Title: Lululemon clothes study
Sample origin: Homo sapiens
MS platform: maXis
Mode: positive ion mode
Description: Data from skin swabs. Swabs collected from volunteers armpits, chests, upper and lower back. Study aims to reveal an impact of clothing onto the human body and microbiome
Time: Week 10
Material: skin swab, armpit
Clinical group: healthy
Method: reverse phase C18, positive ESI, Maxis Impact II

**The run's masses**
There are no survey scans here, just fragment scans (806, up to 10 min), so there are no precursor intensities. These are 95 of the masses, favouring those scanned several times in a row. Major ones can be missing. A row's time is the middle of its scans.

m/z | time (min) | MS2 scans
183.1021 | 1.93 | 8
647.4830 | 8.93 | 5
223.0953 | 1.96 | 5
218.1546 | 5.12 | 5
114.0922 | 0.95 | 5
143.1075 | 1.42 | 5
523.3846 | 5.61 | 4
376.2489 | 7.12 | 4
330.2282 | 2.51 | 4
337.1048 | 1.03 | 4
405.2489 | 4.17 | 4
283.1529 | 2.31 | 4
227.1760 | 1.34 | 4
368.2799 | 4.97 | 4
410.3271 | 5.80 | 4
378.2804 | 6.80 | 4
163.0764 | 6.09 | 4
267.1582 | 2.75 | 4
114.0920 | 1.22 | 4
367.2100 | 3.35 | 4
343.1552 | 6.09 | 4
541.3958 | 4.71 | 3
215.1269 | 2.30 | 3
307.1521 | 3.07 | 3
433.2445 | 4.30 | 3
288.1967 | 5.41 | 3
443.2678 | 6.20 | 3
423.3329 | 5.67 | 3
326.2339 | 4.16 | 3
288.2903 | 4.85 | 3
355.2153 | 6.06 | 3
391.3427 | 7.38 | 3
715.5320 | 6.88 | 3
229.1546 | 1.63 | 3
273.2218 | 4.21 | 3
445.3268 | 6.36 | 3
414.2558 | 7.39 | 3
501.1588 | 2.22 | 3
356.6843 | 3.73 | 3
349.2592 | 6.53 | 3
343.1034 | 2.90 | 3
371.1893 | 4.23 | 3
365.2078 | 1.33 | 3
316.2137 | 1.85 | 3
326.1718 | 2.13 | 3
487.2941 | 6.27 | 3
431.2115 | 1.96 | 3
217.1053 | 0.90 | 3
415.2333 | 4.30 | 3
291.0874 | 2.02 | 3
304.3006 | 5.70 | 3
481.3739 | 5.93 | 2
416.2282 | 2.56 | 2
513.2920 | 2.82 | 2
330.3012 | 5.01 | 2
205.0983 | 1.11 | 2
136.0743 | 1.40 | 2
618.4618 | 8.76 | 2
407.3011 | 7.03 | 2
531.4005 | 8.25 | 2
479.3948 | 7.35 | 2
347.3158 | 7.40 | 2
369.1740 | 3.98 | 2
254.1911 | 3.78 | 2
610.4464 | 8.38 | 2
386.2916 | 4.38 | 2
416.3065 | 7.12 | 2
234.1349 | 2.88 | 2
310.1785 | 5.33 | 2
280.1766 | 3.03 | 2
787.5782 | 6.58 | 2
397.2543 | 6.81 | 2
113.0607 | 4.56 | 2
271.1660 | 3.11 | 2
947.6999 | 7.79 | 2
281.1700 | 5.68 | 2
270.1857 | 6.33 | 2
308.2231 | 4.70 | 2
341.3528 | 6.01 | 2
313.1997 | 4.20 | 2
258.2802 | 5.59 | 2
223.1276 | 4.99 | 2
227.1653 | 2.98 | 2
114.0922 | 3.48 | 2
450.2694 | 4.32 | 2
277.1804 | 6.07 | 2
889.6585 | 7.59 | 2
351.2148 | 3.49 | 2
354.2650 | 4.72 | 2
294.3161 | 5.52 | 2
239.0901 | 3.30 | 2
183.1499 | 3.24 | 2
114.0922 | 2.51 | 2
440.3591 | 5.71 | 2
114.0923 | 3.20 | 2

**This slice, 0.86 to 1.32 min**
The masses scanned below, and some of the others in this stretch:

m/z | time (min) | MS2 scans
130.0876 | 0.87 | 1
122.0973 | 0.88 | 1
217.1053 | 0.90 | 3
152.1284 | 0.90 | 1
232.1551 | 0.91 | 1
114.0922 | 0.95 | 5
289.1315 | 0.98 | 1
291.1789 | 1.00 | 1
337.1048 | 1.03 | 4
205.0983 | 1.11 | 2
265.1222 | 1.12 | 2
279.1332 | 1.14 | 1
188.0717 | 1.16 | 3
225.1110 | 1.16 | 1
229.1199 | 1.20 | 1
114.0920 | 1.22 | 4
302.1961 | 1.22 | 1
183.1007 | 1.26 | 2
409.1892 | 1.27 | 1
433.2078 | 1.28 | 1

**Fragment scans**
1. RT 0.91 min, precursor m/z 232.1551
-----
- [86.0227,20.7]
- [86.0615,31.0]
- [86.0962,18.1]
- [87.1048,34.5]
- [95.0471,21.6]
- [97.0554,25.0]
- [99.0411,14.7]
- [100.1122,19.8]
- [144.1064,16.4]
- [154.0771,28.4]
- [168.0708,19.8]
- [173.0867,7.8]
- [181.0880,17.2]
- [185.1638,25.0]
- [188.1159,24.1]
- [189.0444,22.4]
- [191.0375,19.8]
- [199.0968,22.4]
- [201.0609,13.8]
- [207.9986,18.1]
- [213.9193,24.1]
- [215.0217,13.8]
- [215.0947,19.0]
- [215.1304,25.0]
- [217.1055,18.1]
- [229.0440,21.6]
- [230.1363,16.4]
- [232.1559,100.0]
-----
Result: The ion is C11H22NO4+. This scan alone may not settle the call.

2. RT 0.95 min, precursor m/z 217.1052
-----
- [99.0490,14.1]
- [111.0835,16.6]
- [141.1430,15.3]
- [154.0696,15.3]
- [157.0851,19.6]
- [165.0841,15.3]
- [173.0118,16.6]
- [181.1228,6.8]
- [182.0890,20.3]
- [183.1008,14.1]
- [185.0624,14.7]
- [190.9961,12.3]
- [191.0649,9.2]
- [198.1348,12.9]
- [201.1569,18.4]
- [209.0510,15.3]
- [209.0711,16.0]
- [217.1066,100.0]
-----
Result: Tentative composition C10H17O5+. This scan alone may not settle the call. Much of the strong signal is not assigned to this ion.

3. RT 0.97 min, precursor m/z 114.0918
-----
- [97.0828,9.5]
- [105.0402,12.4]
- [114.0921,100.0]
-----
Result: Tentative composition C6H12NO+.

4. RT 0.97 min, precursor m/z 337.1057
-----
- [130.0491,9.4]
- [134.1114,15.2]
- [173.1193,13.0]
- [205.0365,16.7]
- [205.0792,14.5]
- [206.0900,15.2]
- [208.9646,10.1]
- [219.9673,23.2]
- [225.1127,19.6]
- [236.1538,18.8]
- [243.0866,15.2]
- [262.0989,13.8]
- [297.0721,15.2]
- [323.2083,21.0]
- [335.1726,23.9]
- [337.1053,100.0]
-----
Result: Tentative composition C18H18NaO5+. This ion alone may not settle the call.

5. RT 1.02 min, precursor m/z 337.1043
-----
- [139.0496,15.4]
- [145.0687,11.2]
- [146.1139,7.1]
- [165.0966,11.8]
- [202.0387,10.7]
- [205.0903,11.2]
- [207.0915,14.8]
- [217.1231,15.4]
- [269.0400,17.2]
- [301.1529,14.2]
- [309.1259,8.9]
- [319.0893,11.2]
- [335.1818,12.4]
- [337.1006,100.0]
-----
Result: Tentative composition C18H18NaO5+. This ion alone may not settle the call.

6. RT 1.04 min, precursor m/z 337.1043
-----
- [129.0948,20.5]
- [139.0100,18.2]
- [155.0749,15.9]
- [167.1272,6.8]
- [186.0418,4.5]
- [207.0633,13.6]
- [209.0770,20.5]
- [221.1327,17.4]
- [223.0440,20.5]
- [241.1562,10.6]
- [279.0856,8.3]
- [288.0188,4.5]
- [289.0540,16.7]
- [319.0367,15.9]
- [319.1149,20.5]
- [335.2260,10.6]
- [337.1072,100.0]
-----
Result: The ion is C18H18NaO5+. This ion alone may not settle the call.

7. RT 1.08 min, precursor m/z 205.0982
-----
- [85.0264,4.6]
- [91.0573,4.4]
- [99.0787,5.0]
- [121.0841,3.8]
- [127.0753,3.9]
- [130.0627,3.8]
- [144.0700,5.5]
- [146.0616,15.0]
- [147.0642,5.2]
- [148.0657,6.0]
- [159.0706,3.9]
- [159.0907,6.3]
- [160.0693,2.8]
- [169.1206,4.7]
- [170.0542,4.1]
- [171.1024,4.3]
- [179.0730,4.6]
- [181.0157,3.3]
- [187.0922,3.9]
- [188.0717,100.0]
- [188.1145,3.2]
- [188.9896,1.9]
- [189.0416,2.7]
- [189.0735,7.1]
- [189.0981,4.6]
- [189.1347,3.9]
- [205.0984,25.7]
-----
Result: Likely formula C11H12N2O2 ([M+H]+, ion C11H13N2O2+). This scan alone may not settle the call.
Ranked candidates for C11H12N2O2 [M+H]+: 2-(1H-indol-3-ylmethylamino)acetic acid, O=C(O)CNCc1c[nH]c2ccccc12 0.39 | Tryptophan, NC(Cc1c[nH]c2ccccc12)C(=O)O 0.13 | something else 0.48
Annotated peaks: 205.0984 C11H13N2O2+ (precursor) | 188.0717 C11H10NO2+ | 159.0907 C10H11N2+ | 146.0616 C9H8NO+

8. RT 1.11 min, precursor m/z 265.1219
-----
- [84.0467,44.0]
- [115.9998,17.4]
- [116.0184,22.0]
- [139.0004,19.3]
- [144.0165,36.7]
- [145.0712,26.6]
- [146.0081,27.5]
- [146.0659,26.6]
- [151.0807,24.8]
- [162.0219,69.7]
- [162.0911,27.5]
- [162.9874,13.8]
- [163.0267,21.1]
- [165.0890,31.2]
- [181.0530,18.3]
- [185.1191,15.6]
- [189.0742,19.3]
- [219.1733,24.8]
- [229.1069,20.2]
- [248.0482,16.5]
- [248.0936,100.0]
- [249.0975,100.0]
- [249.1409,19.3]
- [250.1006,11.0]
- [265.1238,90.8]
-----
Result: Tentative composition C10H21N2O4S+. This scan alone may not settle the call.

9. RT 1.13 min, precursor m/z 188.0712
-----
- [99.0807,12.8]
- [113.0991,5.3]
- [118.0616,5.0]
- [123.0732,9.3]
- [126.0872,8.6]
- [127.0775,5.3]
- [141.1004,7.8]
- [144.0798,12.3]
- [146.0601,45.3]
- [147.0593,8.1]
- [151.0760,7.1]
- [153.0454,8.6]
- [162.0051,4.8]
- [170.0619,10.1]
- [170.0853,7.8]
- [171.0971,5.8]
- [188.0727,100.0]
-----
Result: Appears at about the same time as scan 7, and together they fit one molecule, C11H12N2O2, as [M+H]+ there and [M+H-NH3]+ here. So this ion is probably C11H10NO2+.

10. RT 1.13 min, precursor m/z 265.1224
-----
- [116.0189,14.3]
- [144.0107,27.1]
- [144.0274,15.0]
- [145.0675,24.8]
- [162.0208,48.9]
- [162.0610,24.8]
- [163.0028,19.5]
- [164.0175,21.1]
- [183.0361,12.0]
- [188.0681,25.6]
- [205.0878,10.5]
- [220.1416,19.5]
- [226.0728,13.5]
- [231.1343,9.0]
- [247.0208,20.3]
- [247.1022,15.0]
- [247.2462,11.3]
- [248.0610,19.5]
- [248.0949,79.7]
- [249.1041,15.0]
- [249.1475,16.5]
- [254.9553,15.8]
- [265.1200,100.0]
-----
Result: Tentative composition C10H21N2O4S+. This scan alone may not settle the call.
Annotated peaks: 265.1200 C10H21N2O4S+ (precursor) | 248.0949 C10H18NO4S+ | 231.1343 C10H19N2O4+ | 205.0878 C9H17O3S+ | 162.0208 C5H8NO3S+ | 145.0675 C7H13OS+ | 144.0274 C5H6NO4+ | 144.0107 C5H6NO2S+

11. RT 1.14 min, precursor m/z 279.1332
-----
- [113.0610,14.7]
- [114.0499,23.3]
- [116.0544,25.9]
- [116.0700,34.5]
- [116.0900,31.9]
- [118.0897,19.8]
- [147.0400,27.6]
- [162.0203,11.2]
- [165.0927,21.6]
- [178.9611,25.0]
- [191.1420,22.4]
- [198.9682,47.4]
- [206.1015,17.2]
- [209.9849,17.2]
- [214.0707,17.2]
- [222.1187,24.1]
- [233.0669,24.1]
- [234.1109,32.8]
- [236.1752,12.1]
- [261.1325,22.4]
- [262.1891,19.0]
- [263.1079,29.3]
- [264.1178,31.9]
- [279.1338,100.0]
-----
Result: Tentative composition C14H19N2O4+. This scan alone may not settle the call. Much of the strong signal is not assigned to this ion.

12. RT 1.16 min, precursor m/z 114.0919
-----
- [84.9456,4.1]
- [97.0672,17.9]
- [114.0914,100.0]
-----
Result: The ion is C6H12NO+. This scan alone may not settle the call.

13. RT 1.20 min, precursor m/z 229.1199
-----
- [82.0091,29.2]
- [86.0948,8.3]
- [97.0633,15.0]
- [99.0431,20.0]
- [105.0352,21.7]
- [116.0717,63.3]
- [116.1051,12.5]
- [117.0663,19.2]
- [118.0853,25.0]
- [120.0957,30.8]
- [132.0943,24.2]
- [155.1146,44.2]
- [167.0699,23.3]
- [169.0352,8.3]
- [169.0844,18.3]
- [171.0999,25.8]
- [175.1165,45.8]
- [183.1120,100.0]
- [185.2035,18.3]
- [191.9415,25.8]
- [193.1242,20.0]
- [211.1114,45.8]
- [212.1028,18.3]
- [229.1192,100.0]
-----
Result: Likely formula C10H16N2O4 ([M+H]+, ion C10H17N2O4+). Class: Carboxylic acids and derivatives. This scan alone may not settle the call.
Ranked candidates for C10H16N2O4 [M+H]+: Pyroglutamylvaline, CC(C)C(NC(=O)C1CCC(=O)N1)C(=O)O 0.28 | 3-(3,6-dioxo-5-propan-2-ylpiperazin-2-yl)propanoic acid, CC(C)C1NC(=O)C(CCC(=O)O)NC1=O 0.10 | something else 0.62
Annotated peaks: 229.1192 C10H17N2O4+ (precursor) | 183.1120 C9H15N2O2+ | 171.0999 C9H15O3+ | 169.0844 C9H13O3+ | 167.0699 C9H11O3+ | 118.0853 C5H12NO2+ | 117.0663 C4H9N2O2+ | 116.0717 C5H10NO2+ | 105.0352 C7H5O+ | 99.0431 C5H7O2+ | 97.0633 C6H9O+ | 86.0948 C5H12N+

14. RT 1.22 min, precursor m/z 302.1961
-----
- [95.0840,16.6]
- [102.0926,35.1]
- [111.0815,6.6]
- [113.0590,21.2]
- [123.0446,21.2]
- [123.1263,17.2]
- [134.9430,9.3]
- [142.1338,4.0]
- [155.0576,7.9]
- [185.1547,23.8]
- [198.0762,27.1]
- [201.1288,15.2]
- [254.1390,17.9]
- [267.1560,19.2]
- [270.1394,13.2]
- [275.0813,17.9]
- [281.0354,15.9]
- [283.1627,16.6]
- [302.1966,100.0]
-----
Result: [M+H]+ of C15H27NO5; best candidate, uncertain: CC1(C)CC(OC(=O)CCC(=O)O)CC(C)(C)N1CCO. This scan alone may not settle the call.
Ranked candidates for C15H27NO5 [M+H]+: CC1(C)CC(OC(=O)CCC(=O)O)CC(C)(C)N1CCO 0.59 | CC1(C)CC(O)CC(C)(C)N1CCOC(=O)CCC(=O)O 0.04 | CCON1C(C)(C)CC(OC(=O)CCC(=O)O)CC1(C)C 0.03 | CC(O)N1C(C)(C)CC(OC(=O)CCC(=O)O)CC1(C)C 0.03 | something else 0.31
Annotated peaks: 302.1966 C15H28NO5+ (precursor) | 267.1560 C15H23O4+ | 254.1390 C13H20NO4+ | 201.1288 C14H17O+ | 185.1547 C11H21O2+ | 123.0446 C7H7O2+ | 113.0590 C6H9O2+ | 111.0815 C7H11O+ | 102.0926 C5H12NO+ | 95.0840 C7H11+

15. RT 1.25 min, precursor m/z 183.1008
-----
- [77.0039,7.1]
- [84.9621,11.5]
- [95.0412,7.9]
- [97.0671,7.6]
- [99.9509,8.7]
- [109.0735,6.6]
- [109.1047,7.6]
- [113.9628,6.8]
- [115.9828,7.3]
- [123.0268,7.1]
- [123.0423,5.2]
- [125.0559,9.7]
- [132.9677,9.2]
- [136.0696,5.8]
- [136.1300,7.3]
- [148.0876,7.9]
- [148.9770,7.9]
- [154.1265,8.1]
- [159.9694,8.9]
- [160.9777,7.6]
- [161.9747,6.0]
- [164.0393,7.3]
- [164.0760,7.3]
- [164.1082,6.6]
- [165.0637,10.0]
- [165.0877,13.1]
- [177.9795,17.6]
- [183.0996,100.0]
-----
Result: Tentative composition C10H15O3+. This scan alone may not settle the call.

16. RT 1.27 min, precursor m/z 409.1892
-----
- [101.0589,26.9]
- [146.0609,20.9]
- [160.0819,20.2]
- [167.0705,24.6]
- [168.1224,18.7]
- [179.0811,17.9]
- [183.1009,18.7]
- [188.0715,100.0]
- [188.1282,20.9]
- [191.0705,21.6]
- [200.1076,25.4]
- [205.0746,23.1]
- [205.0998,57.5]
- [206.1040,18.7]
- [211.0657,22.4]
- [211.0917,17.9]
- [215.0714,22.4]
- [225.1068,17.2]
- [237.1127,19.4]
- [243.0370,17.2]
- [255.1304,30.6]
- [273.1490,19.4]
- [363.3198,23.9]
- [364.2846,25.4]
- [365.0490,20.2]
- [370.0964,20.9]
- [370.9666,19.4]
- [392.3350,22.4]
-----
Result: Tentative composition C22H25N4O4+. This scan alone may not settle the call.
Annotated peaks: 273.1490 C17H21O3+ | 215.0714 C13H11O3+ | 205.0998 C16H13+ | 205.0746 C14H9N2+ | 200.1076 C13H14NO+ | 191.0705 C11H11O3+ | 188.1282 C9H18NO3+ | 188.0715 C11H10NO2+ | 183.1009 C10H15O3+ | 179.0811 C9H11N2O2+ | 167.0705 C9H11O3+ | 146.0609 C9H8NO+ | 101.0589 C5H9O2+

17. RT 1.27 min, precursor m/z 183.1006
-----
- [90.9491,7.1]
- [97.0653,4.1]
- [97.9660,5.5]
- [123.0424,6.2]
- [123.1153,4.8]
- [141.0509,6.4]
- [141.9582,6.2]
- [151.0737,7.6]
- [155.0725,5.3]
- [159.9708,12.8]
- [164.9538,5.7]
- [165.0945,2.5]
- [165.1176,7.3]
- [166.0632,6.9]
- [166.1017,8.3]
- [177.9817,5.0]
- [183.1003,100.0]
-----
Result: Tentative composition C10H15O3+. This scan alone may not settle the call.

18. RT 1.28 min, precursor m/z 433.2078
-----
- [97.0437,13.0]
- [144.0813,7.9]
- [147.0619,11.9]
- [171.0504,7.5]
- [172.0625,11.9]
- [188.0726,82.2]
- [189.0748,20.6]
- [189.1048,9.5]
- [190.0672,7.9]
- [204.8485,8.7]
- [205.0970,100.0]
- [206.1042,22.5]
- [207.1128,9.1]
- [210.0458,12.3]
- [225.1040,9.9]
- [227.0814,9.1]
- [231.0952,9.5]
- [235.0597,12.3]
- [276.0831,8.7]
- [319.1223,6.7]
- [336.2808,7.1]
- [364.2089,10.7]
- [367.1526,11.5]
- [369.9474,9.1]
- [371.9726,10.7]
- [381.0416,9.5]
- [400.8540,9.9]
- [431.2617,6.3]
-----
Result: Tentative composition C21H29N4O6+.
Ranked candidates for C21H28N4O6 [M+H]+: CC(C)C(N)C(=O)NC(CCC(=O)O)C(=O)NC(Cc1c[nH]c2ccccc12)C(=O)O 0.06 | CC(C)C(NC(=O)C(N)CCC(=O)O)C(=O)NC(Cc1c[nH]c2ccccc12)C(=O)O 0.05 | something else 0.89
Annotated peaks: 319.1223 C18H15N4O2+ | 231.0952 C9H15N2O5+ | 227.0814 C13H11N2O2+ | 225.1040 C14H13N2O+ | 207.1128 C11H15N2O2+ | 206.1042 C8H16NO5+ | 205.0970 C11H13N2O2+ | 190.0672 C14H8N+ | 188.0726 C11H10NO2+ | 171.0504 C5H7N4O3+ | 144.0813 C10H10N+

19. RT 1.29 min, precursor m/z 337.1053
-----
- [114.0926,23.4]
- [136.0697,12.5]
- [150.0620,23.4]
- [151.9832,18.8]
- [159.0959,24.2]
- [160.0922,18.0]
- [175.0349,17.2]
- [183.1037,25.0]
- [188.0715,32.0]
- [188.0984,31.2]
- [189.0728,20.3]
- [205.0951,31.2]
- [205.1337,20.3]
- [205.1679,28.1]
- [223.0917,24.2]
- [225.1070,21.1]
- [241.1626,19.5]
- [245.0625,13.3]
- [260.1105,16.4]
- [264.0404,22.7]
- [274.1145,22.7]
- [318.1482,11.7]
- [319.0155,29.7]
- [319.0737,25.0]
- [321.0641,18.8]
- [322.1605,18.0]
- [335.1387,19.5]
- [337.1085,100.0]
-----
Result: Tentative composition C18H18NaO5+. This ion alone may not settle the call. Much of the strong signal is not assigned to this ion.

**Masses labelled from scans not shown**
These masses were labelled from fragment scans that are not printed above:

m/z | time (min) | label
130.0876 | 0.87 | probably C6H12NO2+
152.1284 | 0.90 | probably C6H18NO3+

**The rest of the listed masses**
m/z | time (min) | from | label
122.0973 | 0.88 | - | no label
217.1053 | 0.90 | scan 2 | tentatively C10H17O5+ (the spectrum may be mixed)
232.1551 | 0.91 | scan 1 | probably C11H22NO4+
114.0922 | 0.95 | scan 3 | tentatively C6H12NO+
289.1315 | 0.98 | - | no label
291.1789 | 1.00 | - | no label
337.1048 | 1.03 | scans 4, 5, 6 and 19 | tentatively C18H18NaO5+
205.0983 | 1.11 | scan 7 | probably C11H12N2O2 [M+H]+
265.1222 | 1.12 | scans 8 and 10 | tentatively C10H21N2O4S+
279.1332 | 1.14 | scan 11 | tentatively C14H19N2O4+ (the spectrum may be mixed)
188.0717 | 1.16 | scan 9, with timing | probably [M+H-NH3]+ of the molecule that gives 205.0983 (C11H12N2O2)
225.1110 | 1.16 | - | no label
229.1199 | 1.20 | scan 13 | probably C10H16N2O4 [M+H]+
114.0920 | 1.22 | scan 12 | probably C6H12NO+
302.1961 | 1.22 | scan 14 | tentatively CC1(C)CC(OC(=O)CCC(=O)O)CC(C)(C)N1CCO, C15H27NO5 [M+H]+, usually a lab contaminant
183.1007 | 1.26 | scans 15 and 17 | tentatively C10H15O3+
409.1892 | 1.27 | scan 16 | tentatively C22H25N4O4+
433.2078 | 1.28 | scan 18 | tentatively C21H29N4O6+

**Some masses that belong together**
- At 1.11 min, 2 masses probably come from one molecule, C11H12N2O2: 205.0983 [M+H]+ and 188.0717 [M+H-NH3]+.